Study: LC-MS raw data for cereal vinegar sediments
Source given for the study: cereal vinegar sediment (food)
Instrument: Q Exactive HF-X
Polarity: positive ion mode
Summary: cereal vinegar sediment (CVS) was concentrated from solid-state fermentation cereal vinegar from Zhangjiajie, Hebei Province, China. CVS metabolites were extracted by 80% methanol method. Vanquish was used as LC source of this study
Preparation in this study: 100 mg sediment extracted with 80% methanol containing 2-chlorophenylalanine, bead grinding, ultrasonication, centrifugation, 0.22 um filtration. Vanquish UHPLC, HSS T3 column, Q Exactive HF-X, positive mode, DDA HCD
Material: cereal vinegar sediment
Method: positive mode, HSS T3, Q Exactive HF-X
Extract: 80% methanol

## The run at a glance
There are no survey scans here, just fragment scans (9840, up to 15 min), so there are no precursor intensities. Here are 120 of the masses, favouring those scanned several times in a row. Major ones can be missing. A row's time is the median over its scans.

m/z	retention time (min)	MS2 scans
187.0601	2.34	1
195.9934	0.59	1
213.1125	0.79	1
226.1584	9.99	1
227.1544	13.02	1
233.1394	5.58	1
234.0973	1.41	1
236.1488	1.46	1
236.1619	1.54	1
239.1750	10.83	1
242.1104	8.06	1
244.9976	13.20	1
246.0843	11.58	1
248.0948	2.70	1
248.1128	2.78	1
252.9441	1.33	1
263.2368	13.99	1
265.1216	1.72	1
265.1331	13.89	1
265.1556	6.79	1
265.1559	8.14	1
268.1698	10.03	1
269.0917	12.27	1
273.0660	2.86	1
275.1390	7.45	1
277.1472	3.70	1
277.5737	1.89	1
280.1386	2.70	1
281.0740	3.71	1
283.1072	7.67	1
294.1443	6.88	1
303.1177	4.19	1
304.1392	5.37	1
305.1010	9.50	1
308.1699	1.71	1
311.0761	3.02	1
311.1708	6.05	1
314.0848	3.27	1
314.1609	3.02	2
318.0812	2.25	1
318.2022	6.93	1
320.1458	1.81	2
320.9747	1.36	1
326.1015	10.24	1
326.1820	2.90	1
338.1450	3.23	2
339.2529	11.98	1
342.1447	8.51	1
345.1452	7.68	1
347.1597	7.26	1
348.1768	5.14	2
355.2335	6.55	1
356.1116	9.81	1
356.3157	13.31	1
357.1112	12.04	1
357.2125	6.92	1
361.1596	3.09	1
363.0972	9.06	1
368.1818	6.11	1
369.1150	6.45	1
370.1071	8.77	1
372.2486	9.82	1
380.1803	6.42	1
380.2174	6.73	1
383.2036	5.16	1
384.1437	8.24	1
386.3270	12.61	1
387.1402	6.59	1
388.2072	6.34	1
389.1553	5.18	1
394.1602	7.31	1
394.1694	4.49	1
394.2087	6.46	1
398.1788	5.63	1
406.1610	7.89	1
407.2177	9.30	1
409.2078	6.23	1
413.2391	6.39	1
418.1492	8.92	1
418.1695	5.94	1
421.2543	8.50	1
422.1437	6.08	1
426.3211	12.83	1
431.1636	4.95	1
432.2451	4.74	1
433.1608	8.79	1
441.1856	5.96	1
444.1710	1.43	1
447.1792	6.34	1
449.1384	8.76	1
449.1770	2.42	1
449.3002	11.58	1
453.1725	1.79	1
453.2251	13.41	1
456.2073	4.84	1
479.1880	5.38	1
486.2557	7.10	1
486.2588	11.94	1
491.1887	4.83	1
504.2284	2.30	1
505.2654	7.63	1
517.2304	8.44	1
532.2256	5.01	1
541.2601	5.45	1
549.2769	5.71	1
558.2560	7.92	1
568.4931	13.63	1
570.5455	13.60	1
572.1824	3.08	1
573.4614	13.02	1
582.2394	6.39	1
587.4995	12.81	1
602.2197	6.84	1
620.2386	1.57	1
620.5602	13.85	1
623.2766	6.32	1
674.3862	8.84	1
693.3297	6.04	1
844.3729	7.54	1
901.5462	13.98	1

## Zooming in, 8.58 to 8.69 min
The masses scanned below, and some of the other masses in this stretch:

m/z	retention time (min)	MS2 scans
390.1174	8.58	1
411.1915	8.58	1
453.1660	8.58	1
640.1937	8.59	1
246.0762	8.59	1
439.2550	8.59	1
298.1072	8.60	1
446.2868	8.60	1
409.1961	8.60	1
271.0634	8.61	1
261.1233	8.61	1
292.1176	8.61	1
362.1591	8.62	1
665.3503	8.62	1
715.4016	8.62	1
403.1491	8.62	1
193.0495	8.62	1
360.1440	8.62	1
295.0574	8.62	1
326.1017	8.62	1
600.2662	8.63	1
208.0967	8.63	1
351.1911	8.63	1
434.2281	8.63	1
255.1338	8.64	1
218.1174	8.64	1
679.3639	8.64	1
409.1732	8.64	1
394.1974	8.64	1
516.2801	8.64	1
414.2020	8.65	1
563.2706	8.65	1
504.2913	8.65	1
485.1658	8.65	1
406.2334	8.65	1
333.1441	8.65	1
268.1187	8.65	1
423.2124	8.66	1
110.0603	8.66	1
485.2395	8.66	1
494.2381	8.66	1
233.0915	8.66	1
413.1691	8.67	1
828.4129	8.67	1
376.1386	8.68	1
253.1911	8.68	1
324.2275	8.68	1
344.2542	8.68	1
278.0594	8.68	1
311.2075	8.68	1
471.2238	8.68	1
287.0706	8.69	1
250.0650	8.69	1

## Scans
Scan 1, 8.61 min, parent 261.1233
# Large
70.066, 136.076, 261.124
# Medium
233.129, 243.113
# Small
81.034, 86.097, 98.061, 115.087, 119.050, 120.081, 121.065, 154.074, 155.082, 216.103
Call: [M+H]+ of C14H16N2O3. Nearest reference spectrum cyclo(tyrosyl-prolyl), O=C1C(Cc2ccc(O)cc2)N=C(O)C2CCCN12; the fit is partial, so an isomer is as likely. (Organic acids and derivatives > Carboxylic acids and derivatives).
Fragment ions:
  m/z 261.124 C14H17N2O3+ (precursor)
  m/z 233.129 C13H17N2O2+
  m/z 155.082 C7H11N2O2+
  m/z 136.076 C8H10NO+
  m/z 119.050 C8H7O+
  m/z 98.061 C5H8NO+
  m/z 70.066 C4H8N+

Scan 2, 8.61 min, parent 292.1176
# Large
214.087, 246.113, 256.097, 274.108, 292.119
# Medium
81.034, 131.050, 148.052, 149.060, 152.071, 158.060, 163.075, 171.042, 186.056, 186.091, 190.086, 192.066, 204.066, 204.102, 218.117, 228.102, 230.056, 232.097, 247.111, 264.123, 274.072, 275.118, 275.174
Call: Composition C15H18NO5+; not identified further.
Fragment ions:
  m/z 292.119 C15H18NO5+ (precursor)
  m/z 274.108 C15H16NO4+
  m/z 246.113 C14H16NO3+
  m/z 232.097 C13H14NO3+
  m/z 228.102 C14H14NO2+
  m/z 214.087 C13H12NO2+
  m/z 204.102 C12H14NO2+
  m/z 204.066 C11H10NO3+
  m/z 192.066 C10H10NO3+
  m/z 186.091 C12H12NO+
  m/z 186.056 C11H8NO2+
  m/z 163.075 C10H11O2+
  m/z 158.060 C10H8NO+
  m/z 152.071 C8H10NO2+
  m/z 149.060 C9H9O2+
  m/z 148.052 C9H8O2+•
  m/z 131.050 C9H7O+
  m/z 81.034 C5H5O+

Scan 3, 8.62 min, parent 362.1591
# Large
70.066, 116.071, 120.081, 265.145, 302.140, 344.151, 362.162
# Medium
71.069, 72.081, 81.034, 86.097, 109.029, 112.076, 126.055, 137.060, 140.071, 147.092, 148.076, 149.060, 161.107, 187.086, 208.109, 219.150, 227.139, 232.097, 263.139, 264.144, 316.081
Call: C19H24NO6+; most likely C19H23NO6 as [M+H]+. No structure assigned.
Fragment ions:
  m/z 362.162 C19H24NO6+ (precursor)
  m/z 344.151 C19H22NO5+
  m/z 302.140 C17H20NO4+
  m/z 265.145 C15H21O4+
  m/z 232.097 C13H14NO3+
  m/z 149.060 C9H9O2+
  m/z 148.076 C9H10NO+
  m/z 140.071 C7H10NO2+
  m/z 137.060 C8H9O2+
  m/z 126.055 C6H8NO2+
  m/z 120.081 C8H10N+
  m/z 116.071 C5H10NO2+
  m/z 112.076 C6H10NO+
  m/z 109.029 C6H5O2+
  m/z 86.097 C5H12N+
  m/z 81.034 C5H5O+
  m/z 72.081 C4H10N+
  m/z 70.066 C4H8N+

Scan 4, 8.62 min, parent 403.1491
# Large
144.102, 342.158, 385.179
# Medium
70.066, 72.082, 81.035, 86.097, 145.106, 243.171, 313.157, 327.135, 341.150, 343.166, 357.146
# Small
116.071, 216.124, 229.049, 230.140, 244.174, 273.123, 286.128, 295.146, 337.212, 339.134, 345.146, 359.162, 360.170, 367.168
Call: Losses from the precursor: CH2O2 to 357.146. Low-mass fragments fit 144.102 C7H14NO2+, 86.097 C5H12N+, 72.082 C4H10N+. Commonly read as 86.097 (leucine or isoleucine immonium), though other structures fit. Formula: undetermined. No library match.

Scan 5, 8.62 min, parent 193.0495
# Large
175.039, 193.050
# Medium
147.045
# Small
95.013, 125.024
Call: C10H9O4+; most likely C10H8O4 as [M+H]+. No structure assigned.
Fragment ions:
  m/z 193.050 C10H9O4+ (precursor)
  m/z 175.039 C10H7O3+
  m/z 147.045 C9H7O2+
  m/z 95.013 C5H3O2+
Ranked candidates for C10H8O4 [M+H]+:
  0.21 furan-2-yl-[5-(hydroxymethyl)furan-2-yl]methanone, O=C(c1ccco1)c1ccc(CO)o1
  0.07 Furoin, O=C(c1ccco1)C(O)c1ccco1
  0.72 none of these

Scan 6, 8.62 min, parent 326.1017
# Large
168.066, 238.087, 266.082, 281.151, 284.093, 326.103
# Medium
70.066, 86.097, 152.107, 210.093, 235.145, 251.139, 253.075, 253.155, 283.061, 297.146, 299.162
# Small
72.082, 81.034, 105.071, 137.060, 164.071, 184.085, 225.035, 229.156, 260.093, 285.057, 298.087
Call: Losses from the precursor: C2H2O to 284.093, C2H4O2 to 266.082. Low-mass fragments fit 168.066 C8H10NO3+, 137.060 C8H9O2+, 105.071 C8H9+, 86.097 C5H12N+, 72.082 C4H10N+. Commonly read as 86.097 (leucine or isoleucine immonium), though other structures fit. Formula: undetermined. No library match.

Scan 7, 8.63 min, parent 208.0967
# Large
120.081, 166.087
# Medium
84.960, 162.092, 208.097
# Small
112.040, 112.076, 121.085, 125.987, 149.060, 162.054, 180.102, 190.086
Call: C11H13NO3, seen as [M+H]+. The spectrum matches N-acetylphenylalanine, CC(=O)NC(Cc1ccccc1)C(=O)O (MSI level 2). Compound class: Organic acids and derivatives > Carboxylic acids and derivatives.
Fragment ions:
  m/z 208.097 C11H14NO3+ (precursor)
  m/z 166.087 C9H12NO2+
  m/z 162.092 C10H12NO+
  m/z 149.060 C9H9O2+ from *C(Cc1ccccc1)C(=O)O
  m/z 120.081 C8H10N+ phenylalanine immonium

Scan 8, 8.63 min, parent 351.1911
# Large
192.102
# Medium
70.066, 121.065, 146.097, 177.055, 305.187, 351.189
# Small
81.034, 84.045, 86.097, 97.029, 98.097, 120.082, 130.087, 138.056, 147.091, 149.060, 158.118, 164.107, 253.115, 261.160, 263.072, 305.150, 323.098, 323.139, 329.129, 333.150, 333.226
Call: Composition C18H27N2O5+; not identified further. Likely class: Carboxylic acids and derivatives.
Fragment ions:
  m/z 351.189 C18H27N2O5+ (precursor)
  m/z 305.187 C17H25N2O3+
  m/z 305.150 C16H21N2O4+
  m/z 261.160 C15H21N2O2+
  m/z 192.102 C11H14NO2+
  m/z 177.055 C10H9O3+
  m/z 158.118 C8H16NO2+
  m/z 146.097 C10H12N+
  m/z 130.087 C6H12NO2+
  m/z 121.065 C8H9O+
  m/z 120.082 C8H10N+
  m/z 97.029 C5H5O2+
  m/z 86.097 C5H12N+
  m/z 70.066 C4H8N+

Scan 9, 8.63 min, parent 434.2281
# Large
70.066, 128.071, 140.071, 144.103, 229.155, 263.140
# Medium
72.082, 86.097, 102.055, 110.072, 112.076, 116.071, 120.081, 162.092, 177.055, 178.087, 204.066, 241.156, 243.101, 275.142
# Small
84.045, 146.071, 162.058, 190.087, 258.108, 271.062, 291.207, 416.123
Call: C22H32N3O6+; most likely C22H31N3O6 as [M+H]+. No structure assigned.
Fragment ions:
  m/z 291.207 C17H27N2O2+
  m/z 263.140 C14H19N2O3+
  m/z 243.101 C13H13N3O2+•
  m/z 241.156 C12H21N2O3+
  m/z 229.155 C11H21N2O3+
  m/z 204.066 C11H10NO3+
  m/z 190.087 C11H12NO2+
  m/z 178.087 C10H12NO2+
  m/z 177.055 C10H9O3+
  m/z 162.092 C10H12NO+
  m/z 146.071 C8H8N3+
  m/z 144.103 C7H14NO2+
  m/z 140.071 C7H10NO2+
  m/z 128.071 C6H10NO2+
  m/z 120.081 C8H10N+
  m/z 116.071 C5H10NO2+
  m/z 112.076 C6H10NO+
  m/z 110.072 C5H8N3+
  m/z 102.055 C4H8NO2+
  m/z 86.097 C5H12N+
  m/z 84.045 C4H6NO+
  m/z 72.082 C4H10N+
  m/z 70.066 C4H8N+

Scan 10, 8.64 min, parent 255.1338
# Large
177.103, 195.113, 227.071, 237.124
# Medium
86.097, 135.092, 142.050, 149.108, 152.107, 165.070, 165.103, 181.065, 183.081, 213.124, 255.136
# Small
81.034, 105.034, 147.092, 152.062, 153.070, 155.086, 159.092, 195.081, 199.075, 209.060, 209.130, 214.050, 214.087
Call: C12H19N2O4+; most likely C12H18N2O4 as [M+H]+. No structure assigned.
Fragment ions:
  m/z 255.136 C12H19N2O4+ (precursor)
  m/z 237.124 C12H17N2O3+
  m/z 213.124 C10H17N2O3+
  m/z 209.130 C11H17N2O2+
  m/z 195.113 C10H15N2O2+
  m/z 177.103 C10H13N2O+
  m/z 165.103 C9H13N2O+
  m/z 159.092 C10H11N2+
  m/z 152.107 C9H14NO+
  m/z 149.108 C9H13N2+
  m/z 147.092 C9H11N2+
  m/z 142.050 C6H8NO3+
  m/z 135.092 C8H11N2+
  m/z 105.034 C7H5O+
  m/z 86.097 C5H12N+

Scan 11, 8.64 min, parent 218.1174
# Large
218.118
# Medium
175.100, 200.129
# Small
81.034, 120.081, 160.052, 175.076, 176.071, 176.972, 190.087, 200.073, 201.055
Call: Composition C13H16NO2+; not identified further.
Fragment ions:
  m/z 218.118 C13H16NO2+ (precursor)
  m/z 190.087 C11H12NO2+
  m/z 175.100 C11H13NO+•
  m/z 175.076 C11H11O2+
  m/z 120.081 C8H10N+
  m/z 81.034 C5H5O+

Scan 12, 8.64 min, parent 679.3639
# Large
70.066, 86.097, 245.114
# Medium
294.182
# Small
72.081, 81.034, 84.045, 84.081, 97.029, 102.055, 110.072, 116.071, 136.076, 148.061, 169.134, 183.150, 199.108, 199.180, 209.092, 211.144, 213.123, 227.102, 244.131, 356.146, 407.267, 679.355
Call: Composition C32H51N6O10+; not identified further. Likely class: Polypeptides.
Fragment ions:
  m/z 294.182 C15H24N3O3+
  m/z 245.114 C10H17N2O5+
  m/z 209.092 C10H13N2O3+
  m/z 169.134 C9H17N2O+
  m/z 110.072 C5H8N3+
  m/z 86.097 C5H12N+
  m/z 72.081 C4H10N+
  m/z 70.066 C4H8N+

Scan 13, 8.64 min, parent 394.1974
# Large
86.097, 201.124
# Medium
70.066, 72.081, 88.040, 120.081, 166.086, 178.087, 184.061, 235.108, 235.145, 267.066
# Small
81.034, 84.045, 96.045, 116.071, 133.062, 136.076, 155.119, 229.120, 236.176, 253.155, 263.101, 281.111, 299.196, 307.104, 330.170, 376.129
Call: C19H28N3O6+; most likely C19H27N3O6 as [M+H]+. No structure assigned.
Fragment ions:
  m/z 253.155 C13H21N2O3+
  m/z 236.176 C13H22N3O+
  m/z 235.145 C13H19N2O2+
  m/z 235.108 C12H15N2O3+
  m/z 229.120 C10H17N2O4+
  m/z 201.124 C9H17N2O3+
  m/z 184.061 C8H10NO4+
  m/z 178.087 C10H12NO2+
  m/z 166.086 C9H12NO2+
  m/z 155.119 C8H15N2O+
  m/z 136.076 C8H10NO+
  m/z 133.062 C4H9N2O3+
  m/z 120.081 C8H10N+
  m/z 116.071 C5H10NO2+
  m/z 96.045 C5H6NO+
  m/z 88.040 C3H6NO2+
  m/z 86.097 C5H12N+
  m/z 84.045 C4H6NO+
  m/z 81.034 C5H5O+
  m/z 72.081 C4H10N+
  m/z 70.066 C4H8N+
Ranked candidates for C19H27N3O6 [M+H]+:
  0.08 Asp-Ile-Phe, CCC(C)C(NC(=O)C(N)CC(=O)O)C(=O)NC(Cc1ccccc1)C(=O)O
  0.05 Asp-Leu-Phe, CC(C)CC(NC(=O)C(N)CC(=O)O)C(=O)NC(Cc1ccccc1)C(=O)O
  0.04 Leu-Asp-Phe, CC(C)CC(N)C(=O)NC(CC(=O)O)C(=O)NC(Cc1ccccc1)C(=O)O
  0.83 none of these

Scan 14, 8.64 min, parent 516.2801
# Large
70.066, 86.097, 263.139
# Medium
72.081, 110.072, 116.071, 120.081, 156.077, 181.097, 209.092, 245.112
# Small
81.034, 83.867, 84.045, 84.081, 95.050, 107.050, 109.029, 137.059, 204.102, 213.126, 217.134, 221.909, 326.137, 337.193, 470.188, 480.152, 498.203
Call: Low-mass fragments fit 156.077 C6H10N3O2+, 120.081 C8H10N+, 116.071 C5H10NO2+, 110.072 C5H8N3+, 109.029 C6H5O2+, 95.050 C6H7O+, 86.097 C5H12N+, 84.081 C5H10N+, 84.045 C4H6NO+, 81.034 C5H5O+, 72.081 C4H10N+, 70.066 C4H8N+. Commonly read as 86.097 (leucine or isoleucine immonium), 70.066 (proline immonium), though other structures fit. Formula: undetermined. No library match.

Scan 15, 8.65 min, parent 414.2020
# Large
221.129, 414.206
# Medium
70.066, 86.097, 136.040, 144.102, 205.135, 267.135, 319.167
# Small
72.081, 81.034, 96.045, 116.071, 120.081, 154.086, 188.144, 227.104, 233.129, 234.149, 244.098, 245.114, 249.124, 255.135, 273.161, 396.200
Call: Composition C22H28N3O5+; not identified further. Likely class: Carboxylic acids and derivatives.
Fragment ions:
  m/z 414.206 C22H28N3O5+ (precursor)
  m/z 319.167 C17H23N2O4+
  m/z 273.161 C16H21N2O2+
  m/z 267.135 C13H19N2O4+
  m/z 255.135 C12H19N2O4+
  m/z 249.124 C13H17N2O3+
  m/z 234.149 C14H20NO2+
  m/z 233.129 C13H17N2O2+
  m/z 227.104 C10H15N2O4+
  m/z 221.129 C12H17N2O2+
  m/z 205.135 C12H17N2O+
  m/z 144.102 C7H14NO2+
  m/z 136.040 C7H6NO2+
  m/z 116.071 C5H10NO2+
  m/z 96.045 C5H6NO+
  m/z 86.097 C5H12N+
  m/z 70.066 C4H8N+

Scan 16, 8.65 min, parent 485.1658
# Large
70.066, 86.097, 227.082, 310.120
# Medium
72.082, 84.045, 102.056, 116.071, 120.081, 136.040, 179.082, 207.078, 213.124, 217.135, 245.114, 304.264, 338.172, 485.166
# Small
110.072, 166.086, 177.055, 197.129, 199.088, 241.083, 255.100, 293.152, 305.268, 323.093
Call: Low-mass fragments fit 120.081 C8H10N+, 116.071 C5H10NO2+, 110.072 C5H8N3+, 102.056 C4H8NO2+, 86.097 C5H12N+, 84.045 C4H6NO+, 70.066 C4H8N+. Commonly read as 86.097 (leucine or isoleucine immonium), 70.066 (proline immonium), though other structures fit. Formula: undetermined. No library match.

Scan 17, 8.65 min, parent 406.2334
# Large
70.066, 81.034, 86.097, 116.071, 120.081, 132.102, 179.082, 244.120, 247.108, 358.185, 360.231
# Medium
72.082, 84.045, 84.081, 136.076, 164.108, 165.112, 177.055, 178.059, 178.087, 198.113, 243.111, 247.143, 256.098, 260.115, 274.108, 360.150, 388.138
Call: Low-mass fragments fit 164.108 C10H14NO+, 136.076 C8H10NO+, 132.102 C6H14NO2+, 120.081 C8H10N+, 116.071 C5H10NO2+, 86.097 C5H12N+, 84.081 C5H10N+, 84.045 C4H6NO+, 81.034 C5H5O+, 72.082 C4H10N+. Commonly read as 136.076 (tyrosine immonium), 120.081 (phenylalanine immonium), 86.097 (leucine or isoleucine immonium), though other structures fit. Formula: undetermined. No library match.

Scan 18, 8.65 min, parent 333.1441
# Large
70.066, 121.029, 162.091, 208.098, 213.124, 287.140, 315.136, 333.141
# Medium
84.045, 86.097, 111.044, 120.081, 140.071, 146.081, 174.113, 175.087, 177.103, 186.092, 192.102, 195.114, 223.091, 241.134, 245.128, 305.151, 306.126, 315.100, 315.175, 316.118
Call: C17H21N2O5+; most likely C17H20N2O5 as [M+H]+. No structure assigned.
Fragment ions:
  m/z 315.136 C17H19N2O4+
  m/z 305.151 C16H21N2O4+
  m/z 287.140 C16H19N2O3+
  m/z 241.134 C15H17N2O+
  m/z 213.124 C10H17N2O3+
  m/z 208.098 C11H14NO3+
  m/z 195.114 C10H15N2O2+
  m/z 192.102 C11H14NO2+
  m/z 186.092 C12H12NO+
  m/z 177.103 C10H13N2O+
  m/z 175.087 C10H11N2O+
  m/z 174.113 C8H16NO3+
  m/z 162.091 C10H12NO+
  m/z 146.081 C6H12NO3+
  m/z 140.071 C7H10NO2+
  m/z 121.029 C7H5O2+
  m/z 120.081 C8H10N+
  m/z 111.044 C6H7O2+
  m/z 86.097 C5H12N+
  m/z 84.045 C4H6NO+
  m/z 70.066 C4H8N+

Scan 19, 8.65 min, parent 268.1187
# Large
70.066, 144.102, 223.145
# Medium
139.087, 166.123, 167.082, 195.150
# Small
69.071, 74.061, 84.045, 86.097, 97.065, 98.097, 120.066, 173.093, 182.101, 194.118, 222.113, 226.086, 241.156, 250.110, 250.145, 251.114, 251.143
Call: Best ion formula, uncertain: C13H18NO5+.
Fragment ions:
  m/z 222.113 C12H16NO3+
  m/z 166.123 C10H16NO+
  m/z 144.102 C7H14NO2+
  m/z 97.065 C6H9O+
  m/z 84.045 C4H6NO+
  m/z 70.066 C4H8N+

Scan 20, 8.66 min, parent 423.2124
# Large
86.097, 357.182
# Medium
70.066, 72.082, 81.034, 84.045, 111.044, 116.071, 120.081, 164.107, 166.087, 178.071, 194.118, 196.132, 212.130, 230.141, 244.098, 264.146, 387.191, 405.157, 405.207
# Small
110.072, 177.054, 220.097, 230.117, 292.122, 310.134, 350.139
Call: Best ion formula, uncertain: C21H31N2O7+. This ion alone may not settle the call.
Fragment ions:
  m/z 357.182 C20H25N2O4+
  m/z 244.098 C14H14NO3+
  m/z 220.097 C12H14NO3+
  m/z 212.130 C11H18NO3+
  m/z 194.118 C11H16NO2+
  m/z 178.071 C6H12NO5+
  m/z 166.087 C9H12NO2+
  m/z 164.107 C10H14NO+
  m/z 120.081 C8H10N+
  m/z 116.071 C5H10NO2+
  m/z 111.044 C6H7O2+
  m/z 86.097 C5H12N+
  m/z 84.045 C4H6NO+
  m/z 81.034 C5H5O+
  m/z 72.082 C4H10N+
  m/z 70.066 C4H8N+

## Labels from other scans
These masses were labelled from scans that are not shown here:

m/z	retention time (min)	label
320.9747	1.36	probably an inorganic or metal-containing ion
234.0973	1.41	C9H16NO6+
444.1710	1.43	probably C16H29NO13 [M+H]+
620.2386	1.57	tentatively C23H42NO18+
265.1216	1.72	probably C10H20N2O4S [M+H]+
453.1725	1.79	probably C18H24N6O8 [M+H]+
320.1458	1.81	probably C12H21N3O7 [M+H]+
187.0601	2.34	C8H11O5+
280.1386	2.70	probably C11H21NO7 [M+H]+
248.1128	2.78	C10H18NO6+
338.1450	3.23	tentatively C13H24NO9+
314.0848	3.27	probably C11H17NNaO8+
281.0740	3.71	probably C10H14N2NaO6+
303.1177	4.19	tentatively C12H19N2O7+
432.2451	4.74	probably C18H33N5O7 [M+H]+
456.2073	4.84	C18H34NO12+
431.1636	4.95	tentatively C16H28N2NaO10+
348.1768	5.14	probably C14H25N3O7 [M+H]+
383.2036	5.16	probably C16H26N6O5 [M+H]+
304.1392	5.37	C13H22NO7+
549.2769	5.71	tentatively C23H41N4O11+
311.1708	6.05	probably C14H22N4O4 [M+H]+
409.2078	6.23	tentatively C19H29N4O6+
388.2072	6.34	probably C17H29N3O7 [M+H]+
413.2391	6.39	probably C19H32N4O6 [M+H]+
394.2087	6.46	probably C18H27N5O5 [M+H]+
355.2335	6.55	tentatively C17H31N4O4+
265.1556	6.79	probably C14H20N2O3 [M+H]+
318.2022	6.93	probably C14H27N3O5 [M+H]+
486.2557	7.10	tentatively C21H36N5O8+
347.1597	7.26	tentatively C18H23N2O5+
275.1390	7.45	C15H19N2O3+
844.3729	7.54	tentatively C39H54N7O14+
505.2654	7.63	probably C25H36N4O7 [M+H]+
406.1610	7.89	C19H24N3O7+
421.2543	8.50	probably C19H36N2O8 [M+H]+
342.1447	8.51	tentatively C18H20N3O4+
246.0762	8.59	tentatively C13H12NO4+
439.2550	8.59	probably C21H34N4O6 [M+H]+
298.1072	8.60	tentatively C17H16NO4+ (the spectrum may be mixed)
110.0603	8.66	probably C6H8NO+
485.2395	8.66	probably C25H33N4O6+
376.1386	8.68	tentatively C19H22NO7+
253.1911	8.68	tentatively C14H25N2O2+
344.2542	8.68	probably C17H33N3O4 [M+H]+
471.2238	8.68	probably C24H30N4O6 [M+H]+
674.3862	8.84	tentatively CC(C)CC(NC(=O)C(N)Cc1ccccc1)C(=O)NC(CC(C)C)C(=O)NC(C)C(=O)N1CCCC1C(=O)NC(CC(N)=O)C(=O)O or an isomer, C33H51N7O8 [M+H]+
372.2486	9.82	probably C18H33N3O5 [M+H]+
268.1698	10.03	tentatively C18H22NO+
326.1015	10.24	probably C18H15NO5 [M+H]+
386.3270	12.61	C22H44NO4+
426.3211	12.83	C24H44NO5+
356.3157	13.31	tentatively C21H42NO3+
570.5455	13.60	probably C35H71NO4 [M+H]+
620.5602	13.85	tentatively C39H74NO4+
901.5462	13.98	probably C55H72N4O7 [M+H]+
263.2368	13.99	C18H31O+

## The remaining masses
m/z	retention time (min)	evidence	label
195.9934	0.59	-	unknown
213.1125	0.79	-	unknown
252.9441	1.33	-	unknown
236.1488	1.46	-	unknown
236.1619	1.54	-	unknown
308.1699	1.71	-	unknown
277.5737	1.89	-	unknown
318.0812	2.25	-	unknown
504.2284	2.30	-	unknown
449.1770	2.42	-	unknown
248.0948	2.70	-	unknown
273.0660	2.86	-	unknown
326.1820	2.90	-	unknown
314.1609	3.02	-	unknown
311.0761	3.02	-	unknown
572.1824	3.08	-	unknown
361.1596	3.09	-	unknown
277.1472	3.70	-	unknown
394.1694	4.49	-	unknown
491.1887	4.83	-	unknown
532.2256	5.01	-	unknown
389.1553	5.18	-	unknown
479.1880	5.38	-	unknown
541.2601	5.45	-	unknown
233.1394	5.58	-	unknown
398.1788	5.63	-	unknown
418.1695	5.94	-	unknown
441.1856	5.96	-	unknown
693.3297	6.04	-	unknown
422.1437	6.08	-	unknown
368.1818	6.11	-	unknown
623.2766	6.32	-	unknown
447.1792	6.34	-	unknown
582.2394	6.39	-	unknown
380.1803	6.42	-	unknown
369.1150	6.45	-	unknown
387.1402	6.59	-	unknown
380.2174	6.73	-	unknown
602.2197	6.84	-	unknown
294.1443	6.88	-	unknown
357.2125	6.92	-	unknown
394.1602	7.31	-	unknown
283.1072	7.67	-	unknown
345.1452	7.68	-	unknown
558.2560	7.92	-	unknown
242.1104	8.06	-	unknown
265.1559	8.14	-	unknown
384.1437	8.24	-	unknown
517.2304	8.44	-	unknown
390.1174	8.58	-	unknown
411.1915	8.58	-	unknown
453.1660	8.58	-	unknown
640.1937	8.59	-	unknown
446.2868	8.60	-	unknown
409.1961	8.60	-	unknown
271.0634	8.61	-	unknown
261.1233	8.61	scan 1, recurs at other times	tentatively cyclo(tyrosyl-prolyl) or an isomer, C14H16N2O3 [M+H]+ (perhaps background, or a peak's tail)
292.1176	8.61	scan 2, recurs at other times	C15H18NO5+ (perhaps background, or a peak's tail)
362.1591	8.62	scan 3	probably C19H23NO6 [M+H]+
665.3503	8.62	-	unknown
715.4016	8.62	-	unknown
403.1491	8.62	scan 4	unknown
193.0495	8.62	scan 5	probably C10H8O4 [M+H]+
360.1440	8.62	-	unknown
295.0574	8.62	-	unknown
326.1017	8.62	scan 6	unknown
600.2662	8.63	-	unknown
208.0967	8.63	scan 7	putatively N-acetylphenylalanine, C11H13NO3 [M+H]+
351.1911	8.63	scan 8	C18H27N2O5+
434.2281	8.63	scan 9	probably C22H31N3O6 [M+H]+
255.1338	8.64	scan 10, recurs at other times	probably C12H18N2O4 [M+H]+ (perhaps background, or a peak's tail)
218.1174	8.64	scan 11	C13H16NO2+
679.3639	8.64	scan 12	C32H51N6O10+
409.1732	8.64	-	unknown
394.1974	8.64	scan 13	probably C19H27N3O6 [M+H]+
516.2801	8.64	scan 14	unknown
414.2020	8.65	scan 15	C22H28N3O5+
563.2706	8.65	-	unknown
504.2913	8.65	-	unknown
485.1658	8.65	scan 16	unknown
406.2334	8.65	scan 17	unknown
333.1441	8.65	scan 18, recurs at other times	probably C17H20N2O5 [M+H]+ (perhaps background, or a peak's tail)
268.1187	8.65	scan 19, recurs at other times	tentatively C13H18NO5+ (perhaps background, or a peak's tail)
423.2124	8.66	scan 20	tentatively C21H31N2O7+
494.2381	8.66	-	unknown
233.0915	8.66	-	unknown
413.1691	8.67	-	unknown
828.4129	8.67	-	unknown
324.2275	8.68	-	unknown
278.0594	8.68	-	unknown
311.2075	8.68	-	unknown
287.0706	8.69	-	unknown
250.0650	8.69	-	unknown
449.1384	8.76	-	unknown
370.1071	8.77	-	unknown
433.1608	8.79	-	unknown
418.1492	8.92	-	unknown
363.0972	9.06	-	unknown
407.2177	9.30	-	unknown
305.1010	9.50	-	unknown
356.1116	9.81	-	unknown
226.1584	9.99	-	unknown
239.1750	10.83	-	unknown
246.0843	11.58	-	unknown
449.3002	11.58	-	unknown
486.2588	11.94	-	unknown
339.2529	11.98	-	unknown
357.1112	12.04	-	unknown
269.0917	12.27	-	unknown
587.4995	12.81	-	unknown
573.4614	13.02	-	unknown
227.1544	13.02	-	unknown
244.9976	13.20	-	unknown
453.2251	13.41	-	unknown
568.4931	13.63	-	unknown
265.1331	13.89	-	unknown